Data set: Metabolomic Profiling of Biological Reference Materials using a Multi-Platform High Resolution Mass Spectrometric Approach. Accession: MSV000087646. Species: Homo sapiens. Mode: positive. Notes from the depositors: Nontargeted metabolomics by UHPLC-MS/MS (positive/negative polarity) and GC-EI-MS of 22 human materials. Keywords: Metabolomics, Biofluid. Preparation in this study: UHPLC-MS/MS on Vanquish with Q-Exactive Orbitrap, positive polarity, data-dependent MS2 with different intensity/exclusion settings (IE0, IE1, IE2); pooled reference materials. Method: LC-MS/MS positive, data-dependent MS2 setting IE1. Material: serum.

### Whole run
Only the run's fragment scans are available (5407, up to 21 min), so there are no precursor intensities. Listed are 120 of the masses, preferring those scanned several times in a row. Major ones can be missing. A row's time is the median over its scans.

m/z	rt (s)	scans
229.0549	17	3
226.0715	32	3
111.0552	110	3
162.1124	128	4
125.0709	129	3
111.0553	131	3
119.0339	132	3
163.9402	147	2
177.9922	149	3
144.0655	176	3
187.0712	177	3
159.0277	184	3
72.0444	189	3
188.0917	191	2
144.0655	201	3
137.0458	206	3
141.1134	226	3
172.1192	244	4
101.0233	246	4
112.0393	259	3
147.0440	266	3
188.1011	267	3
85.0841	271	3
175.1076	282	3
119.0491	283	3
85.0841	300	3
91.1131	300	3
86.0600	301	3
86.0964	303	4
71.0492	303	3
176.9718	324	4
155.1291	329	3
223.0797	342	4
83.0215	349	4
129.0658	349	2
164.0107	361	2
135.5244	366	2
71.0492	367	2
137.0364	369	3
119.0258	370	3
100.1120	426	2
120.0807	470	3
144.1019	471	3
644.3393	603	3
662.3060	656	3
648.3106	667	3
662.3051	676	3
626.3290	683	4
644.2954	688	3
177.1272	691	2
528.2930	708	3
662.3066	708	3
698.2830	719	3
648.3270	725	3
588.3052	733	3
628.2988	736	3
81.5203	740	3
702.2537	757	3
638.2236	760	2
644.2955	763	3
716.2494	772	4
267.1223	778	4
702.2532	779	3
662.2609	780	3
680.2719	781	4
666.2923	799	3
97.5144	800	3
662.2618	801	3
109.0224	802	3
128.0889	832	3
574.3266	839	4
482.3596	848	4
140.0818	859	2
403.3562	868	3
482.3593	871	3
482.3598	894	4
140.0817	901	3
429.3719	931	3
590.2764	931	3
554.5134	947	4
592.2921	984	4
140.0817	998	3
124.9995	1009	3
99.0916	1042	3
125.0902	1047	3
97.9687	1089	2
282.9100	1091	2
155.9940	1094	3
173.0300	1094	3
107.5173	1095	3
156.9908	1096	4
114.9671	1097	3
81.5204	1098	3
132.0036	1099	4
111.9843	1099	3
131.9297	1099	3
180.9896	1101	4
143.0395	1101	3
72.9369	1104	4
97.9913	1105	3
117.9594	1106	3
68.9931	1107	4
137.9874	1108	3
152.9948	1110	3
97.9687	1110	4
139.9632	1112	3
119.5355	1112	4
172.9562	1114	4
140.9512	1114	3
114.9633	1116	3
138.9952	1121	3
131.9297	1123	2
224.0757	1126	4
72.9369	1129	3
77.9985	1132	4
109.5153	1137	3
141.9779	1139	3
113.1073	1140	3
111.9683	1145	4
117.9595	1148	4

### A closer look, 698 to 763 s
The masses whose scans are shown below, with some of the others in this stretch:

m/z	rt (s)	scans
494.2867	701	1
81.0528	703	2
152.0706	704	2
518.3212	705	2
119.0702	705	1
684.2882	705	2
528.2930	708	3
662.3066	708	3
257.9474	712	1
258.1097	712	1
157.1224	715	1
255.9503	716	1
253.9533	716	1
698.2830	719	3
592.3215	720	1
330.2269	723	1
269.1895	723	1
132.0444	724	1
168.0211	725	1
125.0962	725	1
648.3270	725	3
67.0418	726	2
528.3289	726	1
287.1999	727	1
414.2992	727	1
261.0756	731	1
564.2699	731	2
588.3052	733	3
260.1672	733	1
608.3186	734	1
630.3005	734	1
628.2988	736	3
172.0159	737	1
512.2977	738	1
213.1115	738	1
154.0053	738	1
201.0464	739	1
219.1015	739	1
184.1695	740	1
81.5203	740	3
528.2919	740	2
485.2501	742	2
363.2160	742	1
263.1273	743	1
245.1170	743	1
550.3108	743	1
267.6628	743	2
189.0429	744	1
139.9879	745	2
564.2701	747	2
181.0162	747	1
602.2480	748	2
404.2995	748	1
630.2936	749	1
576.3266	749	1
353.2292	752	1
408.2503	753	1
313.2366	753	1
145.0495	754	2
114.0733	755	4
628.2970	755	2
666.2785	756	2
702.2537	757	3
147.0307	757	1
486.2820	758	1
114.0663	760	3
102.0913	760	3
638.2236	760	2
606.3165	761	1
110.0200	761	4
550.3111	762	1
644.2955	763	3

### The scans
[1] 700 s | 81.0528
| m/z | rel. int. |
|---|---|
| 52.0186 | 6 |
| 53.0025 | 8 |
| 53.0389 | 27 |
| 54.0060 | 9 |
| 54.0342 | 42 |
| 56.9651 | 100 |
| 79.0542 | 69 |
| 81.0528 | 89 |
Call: Unassigned.

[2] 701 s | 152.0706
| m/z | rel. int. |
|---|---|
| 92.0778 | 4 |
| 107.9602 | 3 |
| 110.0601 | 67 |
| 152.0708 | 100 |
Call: Composition C8H10NO2+; not identified further.
Annotated peaks: 110.0601 = C6H8NO+ (C2H2O lost) | 152.0708 = C8H10NO2+ precursor
Chance of each structure for C8H9NO2 [M+H]+: 0.16 Acetaminophen, CC(=O)Nc1ccc(O)cc1 | 0.84 none of these

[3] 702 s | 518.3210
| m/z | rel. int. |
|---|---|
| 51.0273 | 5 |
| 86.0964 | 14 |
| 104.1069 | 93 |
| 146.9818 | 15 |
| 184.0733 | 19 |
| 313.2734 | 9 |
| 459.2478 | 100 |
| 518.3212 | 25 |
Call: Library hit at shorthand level: LPC 16:0 | C24H50NO7P | [M+Na]+. Class: lysophosphatidylcholine.
Annotated peaks: 86.0964 = C5H12N+ | 104.1069 = C5H14NO+ | 146.9818 = C2H5NaO4P+ | 313.2734 = C19H37O3+ | 459.2478 = C21H41NaO7P+ (C3H9N lost) | 518.3212 = C24H50NNaO7P+ precursor

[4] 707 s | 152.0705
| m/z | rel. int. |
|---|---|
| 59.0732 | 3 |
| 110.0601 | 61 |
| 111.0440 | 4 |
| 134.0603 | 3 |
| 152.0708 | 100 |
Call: Composition C8H10NO2+; not identified further.
Annotated peaks: 110.0601 = C6H8NO+ (C2H2O lost) | 111.0440 = C6H7O2+ (C2H3N lost) | 134.0603 = C8H8NO+ (H2O lost) | 152.0708 = C8H10NO2+ precursor

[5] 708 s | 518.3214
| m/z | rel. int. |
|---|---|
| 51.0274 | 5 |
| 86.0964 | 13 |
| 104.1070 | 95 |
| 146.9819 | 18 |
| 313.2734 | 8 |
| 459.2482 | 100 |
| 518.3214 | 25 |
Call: LPC 16:0, C24H50NO7P, [M+Na]+ (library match). The spectrum gives chain length, not branching or attachment site. Class: lysophosphatidylcholine.
Annotated peaks: 86.0964 = C5H12N+ | 104.1070 = C5H14NO+ | 146.9819 = C2H5NaO4P+ | 313.2734 = C19H37O3+ | 459.2482 = C21H41NaO7P+ (C3H9N lost) | 518.3214 = C24H50NNaO7P+ precursor

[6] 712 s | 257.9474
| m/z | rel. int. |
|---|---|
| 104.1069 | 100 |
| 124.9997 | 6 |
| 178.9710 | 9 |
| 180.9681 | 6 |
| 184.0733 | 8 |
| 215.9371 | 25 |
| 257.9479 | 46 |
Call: Losses from the precursor: C2H2O to 215.9371.

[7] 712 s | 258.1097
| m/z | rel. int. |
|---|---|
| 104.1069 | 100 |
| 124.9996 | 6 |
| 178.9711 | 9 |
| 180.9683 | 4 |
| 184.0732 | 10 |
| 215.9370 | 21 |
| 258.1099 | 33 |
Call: Glycero-3-phosphocholine, C8H20NO6P, [M+H]+, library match (level 2). SMILES C[N+](C)(C)CCOP(=O)([O-])OCC(O)CO. Belongs to Lipids and lipid-like molecules > Glycerophospholipids.
Annotated peaks: 104.1069 = C5H14NO+ | 124.9996 = C2H6O4P+ | 184.0732 = C5H15NO4P+ (C3H6O2 lost) | 258.1099 = C8H21NO6P+ precursor

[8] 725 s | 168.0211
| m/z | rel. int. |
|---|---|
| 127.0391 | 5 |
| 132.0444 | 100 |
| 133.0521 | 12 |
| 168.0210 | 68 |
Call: C8H7ClNO+; most likely C8H6ClNO as [M+H]+. No structure assigned.
Annotated peaks: 132.0444 = C8H6NO+ (HCl lost) | 133.0521 = C8H7NO+• | 168.0210 = C8H7ClNO+ precursor

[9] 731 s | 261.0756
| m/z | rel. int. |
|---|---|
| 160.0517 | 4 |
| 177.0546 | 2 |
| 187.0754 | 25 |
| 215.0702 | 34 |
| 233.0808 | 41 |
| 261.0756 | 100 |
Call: Composition C14H13O5+; not identified further.
Annotated peaks: 177.0546 = C10H9O3+ (C4H4O2 lost) | 187.0754 = C12H11O2+ (C2H2O3 lost) | 215.0702 = C13H11O3+ (CH2O2 lost) | 233.0808 = C13H13O4+ (CO lost) | 261.0756 = C14H13O5+ precursor

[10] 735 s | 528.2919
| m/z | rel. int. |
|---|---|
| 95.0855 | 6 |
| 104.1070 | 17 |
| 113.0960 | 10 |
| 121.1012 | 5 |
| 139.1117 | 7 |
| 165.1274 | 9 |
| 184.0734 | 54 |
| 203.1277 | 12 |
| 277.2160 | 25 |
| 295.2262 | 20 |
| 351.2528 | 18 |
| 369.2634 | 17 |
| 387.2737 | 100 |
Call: Ion formula probably C23H47NO10P+.
Annotated peaks: 95.0855 = C7H11+ | 104.1070 = C5H14NO+ | 113.0960 = C7H13O+ | 121.1012 = C9H13+ | 139.1117 = C9H15O+ | 165.1274 = C11H17O+ | 184.0734 = C5H15NO4P+ | 203.1277 = C10H19O4+ | 277.2160 = C18H29O2+ | 295.2262 = C18H31O3+ | 351.2528 = C21H35O4+ | 369.2634 = C21H37O5+ | 387.2737 = C21H39O6+

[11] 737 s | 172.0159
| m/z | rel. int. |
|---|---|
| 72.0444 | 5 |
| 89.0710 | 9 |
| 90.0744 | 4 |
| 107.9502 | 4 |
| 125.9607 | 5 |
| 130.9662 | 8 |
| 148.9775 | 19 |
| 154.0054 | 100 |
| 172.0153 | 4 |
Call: C7H7ClNO2+; most likely C7H6ClNO2 as [M+H]+. No structure assigned. Likely class: Benzene and substituted derivatives.
Annotated peaks: 72.0444 = C3H6NO+ (C4HClO lost) | 154.0054 = C7H5ClNO+ (H2O lost) | 172.0153 = C7H7ClNO2+ precursor
Chance of each structure for C7H6ClNO2 [M+H]+: 0.22 2-amino-5-chlorobenzoic acid, Nc1ccc(Cl)cc1C(=O)O | 0.12 2-Amino-3-chlorobenzoic acid, Nc1c(Cl)cccc1C(=O)O | 0.12 2-Amino-4-chlorobenzoic acid, Nc1cc(Cl)ccc1C(=O)O | 0.54 none of these

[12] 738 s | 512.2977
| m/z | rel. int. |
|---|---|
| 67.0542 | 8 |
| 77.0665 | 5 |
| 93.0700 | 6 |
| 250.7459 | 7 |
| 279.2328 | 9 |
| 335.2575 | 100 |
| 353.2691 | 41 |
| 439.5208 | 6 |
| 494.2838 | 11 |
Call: Composition C23H47NO9P+; not identified further. Likely class: Glycerophospholipids.
Annotated peaks: 67.0542 = C5H7+ | 93.0700 = C7H9+ | 335.2575 = C21H35O3+ | 353.2691 = C21H37O4+

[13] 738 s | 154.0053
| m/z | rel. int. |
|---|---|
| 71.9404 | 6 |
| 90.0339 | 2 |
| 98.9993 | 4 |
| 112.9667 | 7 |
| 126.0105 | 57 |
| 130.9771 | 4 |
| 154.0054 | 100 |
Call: Comes out with scan 11, and the two masses fit one molecule, C7H6ClNO2, as [M+H]+ there and [M+H-H2O]+ here. So this ion is probably C7H5ClNO+.
Annotated peaks: 90.0339 = C6H4N+ (CHClO lost) | 98.9993 = C5H4Cl+ (C2HNO lost) | 112.9667 = C4ClNO+• | 126.0105 = C6H5ClN+ (CO lost) | 154.0054 = C7H5ClNO+ precursor
Chance of each structure for C7H6ClNO2 [M+H-H2O]+: 0.13 2-amino-5-chlorobenzoic acid, Nc1ccc(Cl)cc1C(=O)O | 0.05 2-Amino-4-chlorobenzoic acid, Nc1cc(Cl)ccc1C(=O)O | 0.03 2-Amino-3-chlorobenzoic acid, Nc1c(Cl)cccc1C(=O)O | 0.79 none of these

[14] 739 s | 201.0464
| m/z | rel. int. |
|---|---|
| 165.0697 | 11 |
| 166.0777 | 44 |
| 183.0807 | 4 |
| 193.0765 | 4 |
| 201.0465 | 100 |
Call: Composition C13H10Cl+; not identified further. Likely class: Benzene and substituted derivatives.
Annotated peaks: 165.0697 = C13H9+ (HCl lost) | 166.0777 = C13H10+• | 201.0465 = C13H10Cl+ precursor

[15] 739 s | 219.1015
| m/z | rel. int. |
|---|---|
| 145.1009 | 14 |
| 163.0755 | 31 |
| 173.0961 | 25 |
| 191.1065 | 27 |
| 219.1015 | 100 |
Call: Composition C13H15O3+; not identified further. Likely class: Phenylpropanoic acids.
Annotated peaks: 145.1009 = C11H13+ (C2H2O3 lost) | 163.0755 = C10H11O2+ (C3H4O lost) | 173.0961 = C12H13O+ (CH2O2 lost) | 191.1065 = C12H15O2+ (CO lost) | 219.1015 = C13H15O3+ precursor

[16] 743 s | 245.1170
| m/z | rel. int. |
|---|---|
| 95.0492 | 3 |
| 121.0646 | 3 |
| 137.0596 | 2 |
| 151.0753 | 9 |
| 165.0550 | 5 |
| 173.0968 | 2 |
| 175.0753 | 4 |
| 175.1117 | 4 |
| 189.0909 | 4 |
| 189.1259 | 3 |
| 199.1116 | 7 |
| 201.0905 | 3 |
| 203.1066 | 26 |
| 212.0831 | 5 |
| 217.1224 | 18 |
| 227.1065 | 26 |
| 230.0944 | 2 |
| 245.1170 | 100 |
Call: Composition C15H17O3+; not identified further.
Annotated peaks: 95.0492 = C6H7O+ | 121.0646 = C8H9O+ | 137.0596 = C8H9O2+ | 151.0753 = C9H11O2+ (C6H6O lost) | 165.0550 = C9H9O3+ (C6H8 lost) | 173.0968 = C12H13O+ (C3H4O2 lost) | 175.0753 = C11H11O2+ (C4H6O lost) | 175.1117 = C12H15O+ (C3H2O2 lost) | 189.0909 = C12H13O2+ (C3H4O lost) | 199.1116 = C14H15O+ (CH2O2 lost) | 201.0905 = C13H13O2+ (C2H4O lost) | 203.1066 = C13H15O2+ (C2H2O lost) | 212.0831 = C14H12O2+• | 217.1224 = C14H17O2+ (CO lost) | 227.1065 = C15H15O2+ (H2O lost) | 245.1170 = C15H17O3+ precursor

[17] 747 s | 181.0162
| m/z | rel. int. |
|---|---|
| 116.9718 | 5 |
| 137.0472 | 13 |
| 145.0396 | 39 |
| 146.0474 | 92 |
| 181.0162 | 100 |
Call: Ion formula probably C8H6ClN2O+.
Annotated peaks: 145.0396 = C8H5N2O+ (HCl lost) | 146.0474 = C8H6N2O+• | 181.0162 = C8H6ClN2O+ precursor

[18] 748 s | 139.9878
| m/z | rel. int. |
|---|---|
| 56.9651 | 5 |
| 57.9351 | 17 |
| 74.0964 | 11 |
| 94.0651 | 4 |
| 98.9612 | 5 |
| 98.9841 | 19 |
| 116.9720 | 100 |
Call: Reads as inorganic or metal-containing ion.

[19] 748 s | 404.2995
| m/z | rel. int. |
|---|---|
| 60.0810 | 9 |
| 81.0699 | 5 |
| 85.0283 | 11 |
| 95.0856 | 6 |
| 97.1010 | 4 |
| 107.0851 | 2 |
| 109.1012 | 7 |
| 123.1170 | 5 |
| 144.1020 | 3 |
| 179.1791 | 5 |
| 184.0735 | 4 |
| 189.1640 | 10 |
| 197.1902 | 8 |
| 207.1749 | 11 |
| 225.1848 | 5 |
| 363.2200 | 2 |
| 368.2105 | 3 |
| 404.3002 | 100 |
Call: acylcarnitine; CAR 14:0;O2; C21H41NO6; [M+H]+.
Annotated peaks: 60.0810 = C3H10N+ | 81.0699 = C6H9+ | 85.0283 = C4H5O2+ | 95.0856 = C7H11+ | 97.1010 = C7H13+ | 107.0851 = C8H11+ | 109.1012 = C8H13+ | 123.1170 = C9H15+ | 144.1020 = C7H14NO2+ | 179.1791 = C13H23+ | 189.1640 = C14H21+ | 197.1902 = C13H25O+ | 207.1749 = C14H23O+ | 225.1848 = C14H25O2+ | 404.3002 = C21H42NO6+ precursor

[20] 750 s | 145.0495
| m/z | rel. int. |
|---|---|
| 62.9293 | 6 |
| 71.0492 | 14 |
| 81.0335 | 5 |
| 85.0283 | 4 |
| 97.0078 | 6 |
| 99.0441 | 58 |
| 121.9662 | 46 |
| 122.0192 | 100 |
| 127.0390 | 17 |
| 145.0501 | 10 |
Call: Composition C6H9O4+; not identified further. May be an in-source fragment. Much of the strong signal is not assigned to this ion.

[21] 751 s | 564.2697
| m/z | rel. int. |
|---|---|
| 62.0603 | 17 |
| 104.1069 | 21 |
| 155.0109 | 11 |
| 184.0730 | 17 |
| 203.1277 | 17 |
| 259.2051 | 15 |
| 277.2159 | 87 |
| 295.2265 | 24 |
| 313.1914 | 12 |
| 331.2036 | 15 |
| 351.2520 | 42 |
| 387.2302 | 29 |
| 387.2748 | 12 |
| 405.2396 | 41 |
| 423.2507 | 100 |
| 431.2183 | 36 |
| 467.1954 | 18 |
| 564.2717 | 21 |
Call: Formula candidates: C31H38N3O7+ 0.25. Losses from the precursor: C2H8NO4P to 423.2507. Small ions: 104.1069 C5H14NO+, 62.0603 C2H8NO+. Possible markers: 104.1069 (choline).

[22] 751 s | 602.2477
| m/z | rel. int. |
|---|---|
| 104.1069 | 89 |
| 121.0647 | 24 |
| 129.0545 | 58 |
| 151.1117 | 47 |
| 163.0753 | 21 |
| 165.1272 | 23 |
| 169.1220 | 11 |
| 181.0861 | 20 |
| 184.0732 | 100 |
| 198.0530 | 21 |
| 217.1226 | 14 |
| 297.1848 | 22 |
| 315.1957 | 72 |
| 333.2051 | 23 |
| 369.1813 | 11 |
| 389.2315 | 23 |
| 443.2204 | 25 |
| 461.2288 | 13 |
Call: Losses from the precursor: C2H8NO4P to 461.2288. Small ions: 169.1220 C10H17O2+, 165.1272 C11H17O+, 151.1117 C10H15O+, 129.0545 C6H9O3+, 121.0647 C8H9O+, 104.1069 C5H14NO+. Possible markers: 104.1069 (choline).

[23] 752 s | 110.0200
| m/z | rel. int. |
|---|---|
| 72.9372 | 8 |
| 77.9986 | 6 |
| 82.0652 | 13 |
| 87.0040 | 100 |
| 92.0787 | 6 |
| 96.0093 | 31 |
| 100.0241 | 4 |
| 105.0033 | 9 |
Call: Reads as inorganic or metal-containing ion.

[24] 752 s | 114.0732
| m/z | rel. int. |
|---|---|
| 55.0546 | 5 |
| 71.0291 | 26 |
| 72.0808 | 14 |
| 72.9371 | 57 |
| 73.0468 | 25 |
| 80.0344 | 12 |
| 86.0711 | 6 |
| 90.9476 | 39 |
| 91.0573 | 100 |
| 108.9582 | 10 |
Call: Unassigned.

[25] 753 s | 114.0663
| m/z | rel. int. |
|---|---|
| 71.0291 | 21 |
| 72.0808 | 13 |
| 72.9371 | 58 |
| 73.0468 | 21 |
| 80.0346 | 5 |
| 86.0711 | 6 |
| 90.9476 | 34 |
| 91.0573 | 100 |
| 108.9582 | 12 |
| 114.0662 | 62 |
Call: Ion formula probably C4H8N3O+. This spectrum alone may not be enough to confirm it. Much of the strong signal is not assigned to this ion.

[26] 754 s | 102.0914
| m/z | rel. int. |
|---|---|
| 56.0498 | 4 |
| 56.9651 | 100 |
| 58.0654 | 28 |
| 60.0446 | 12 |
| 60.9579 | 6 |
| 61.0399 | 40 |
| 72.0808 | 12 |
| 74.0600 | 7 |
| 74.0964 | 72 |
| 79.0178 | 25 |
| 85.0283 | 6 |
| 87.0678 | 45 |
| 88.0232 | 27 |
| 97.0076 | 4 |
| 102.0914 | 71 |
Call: Composition C5H12NO+; not identified further.

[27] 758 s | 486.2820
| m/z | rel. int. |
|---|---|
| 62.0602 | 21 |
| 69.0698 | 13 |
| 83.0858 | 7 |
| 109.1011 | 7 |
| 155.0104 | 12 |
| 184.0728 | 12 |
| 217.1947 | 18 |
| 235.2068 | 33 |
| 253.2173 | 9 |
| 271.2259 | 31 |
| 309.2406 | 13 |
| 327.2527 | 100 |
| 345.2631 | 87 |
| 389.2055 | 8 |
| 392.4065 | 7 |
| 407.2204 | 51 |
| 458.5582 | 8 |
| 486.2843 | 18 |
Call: Composition C26H41NNaO6+; not identified further. Another ion of the same compound would help confirm this.
Annotated peaks: 62.0602 = C2H8NO+ | 69.0698 = C5H9+ | 83.0858 = C6H11+ | 109.1011 = C8H13+ | 217.1947 = C16H25+ | 271.2259 = C16H31O3+ | 309.2406 = C17H34NaO3+ | 327.2527 = C19H35O4+ | 345.2631 = C19H37O5+ | 486.2843 = C26H41NNaO6+ precursor

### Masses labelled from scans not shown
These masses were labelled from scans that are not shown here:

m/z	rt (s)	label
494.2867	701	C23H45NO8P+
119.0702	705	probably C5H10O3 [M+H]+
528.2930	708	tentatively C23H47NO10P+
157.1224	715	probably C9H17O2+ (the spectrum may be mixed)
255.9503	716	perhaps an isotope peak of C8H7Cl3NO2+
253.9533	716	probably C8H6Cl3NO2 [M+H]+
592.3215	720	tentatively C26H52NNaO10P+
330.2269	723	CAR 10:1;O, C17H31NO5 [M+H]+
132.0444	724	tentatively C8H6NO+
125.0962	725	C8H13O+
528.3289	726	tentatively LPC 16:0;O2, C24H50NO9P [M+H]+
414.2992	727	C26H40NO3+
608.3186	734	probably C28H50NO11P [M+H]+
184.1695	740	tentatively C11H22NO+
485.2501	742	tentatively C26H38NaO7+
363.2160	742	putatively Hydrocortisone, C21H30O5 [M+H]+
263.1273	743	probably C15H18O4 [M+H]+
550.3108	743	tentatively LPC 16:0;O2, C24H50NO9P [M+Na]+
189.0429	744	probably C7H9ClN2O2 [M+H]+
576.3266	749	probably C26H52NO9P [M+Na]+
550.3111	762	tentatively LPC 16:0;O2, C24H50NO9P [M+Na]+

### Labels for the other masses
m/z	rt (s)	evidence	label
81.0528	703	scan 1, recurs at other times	unlabelled (perhaps background, or a peak's tail)
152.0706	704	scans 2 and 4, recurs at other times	C8H10NO2+ (perhaps background, or a peak's tail)
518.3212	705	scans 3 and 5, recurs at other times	putatively LPC 16:0, C24H50NO7P [M+Na]+ (perhaps background, or a peak's tail)
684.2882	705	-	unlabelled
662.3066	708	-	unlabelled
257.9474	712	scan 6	unlabelled
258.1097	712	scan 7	putatively Glycero-3-phosphocholine, C8H20NO6P [M+H]+
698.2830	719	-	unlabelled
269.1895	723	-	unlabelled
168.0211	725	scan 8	probably C8H6ClNO [M+H]+
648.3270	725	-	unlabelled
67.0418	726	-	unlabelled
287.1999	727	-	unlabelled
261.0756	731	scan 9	C14H13O5+
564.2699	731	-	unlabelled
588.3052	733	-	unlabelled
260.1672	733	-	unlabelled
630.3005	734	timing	probably [M+Na]+ of the molecule that gives 608.3186 (C28H50NO11P)
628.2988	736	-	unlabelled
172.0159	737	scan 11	probably C7H6ClNO2 [M+H]+
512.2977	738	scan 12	C23H47NO9P+
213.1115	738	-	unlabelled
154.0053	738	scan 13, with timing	probably [M+H-H2O]+ of the molecule that gives 172.0159 (C7H6ClNO2)
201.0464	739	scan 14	C13H10Cl+
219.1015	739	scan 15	C13H15O3+
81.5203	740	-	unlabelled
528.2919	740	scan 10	tentatively C23H47NO10P+
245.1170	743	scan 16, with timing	probably [M+H-H2O]+ of the molecule that gives 263.1273 (C15H18O4)
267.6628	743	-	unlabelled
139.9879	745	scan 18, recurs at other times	probably an inorganic or metal-containing ion (perhaps background, or a peak's tail)
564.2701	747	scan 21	unlabelled
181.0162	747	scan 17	tentatively C8H6ClN2O+
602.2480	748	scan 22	unlabelled
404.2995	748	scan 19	CAR 14:0;O2, C21H41NO6 [M+H]+
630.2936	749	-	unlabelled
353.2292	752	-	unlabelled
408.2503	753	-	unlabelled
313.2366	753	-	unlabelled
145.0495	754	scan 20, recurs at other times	probably C6H9O4+ (the spectrum may be mixed) (perhaps background, or a peak's tail)
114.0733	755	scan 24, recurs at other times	unlabelled (perhaps background, or a peak's tail)
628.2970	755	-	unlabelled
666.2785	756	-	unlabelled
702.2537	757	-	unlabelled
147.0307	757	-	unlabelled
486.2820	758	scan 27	probably C26H41NNaO6+
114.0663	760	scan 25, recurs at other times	tentatively C4H8N3O+ (the spectrum may be mixed) (perhaps background, or a peak's tail)
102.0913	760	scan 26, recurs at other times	probably C5H12NO+ (perhaps background, or a peak's tail)
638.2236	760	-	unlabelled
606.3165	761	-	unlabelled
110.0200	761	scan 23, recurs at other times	probably an inorganic or metal-containing ion (perhaps background, or a peak's tail)
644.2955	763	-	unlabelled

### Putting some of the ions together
- At 734 s, 2 masses probably come from one molecule, C28H50NO11P: 608.3186 [M+H]+ and 630.3005 [M+Na]+.
- At 737 s, 2 masses probably come from one molecule, C7H6ClNO2: 172.0159 [M+H]+ and 154.0053 [M+H-H2O]+.
- At 743 s, 2 masses probably come from one molecule, C15H18O4: 263.1273 [M+H]+ and 245.1170 [M+H-H2O]+.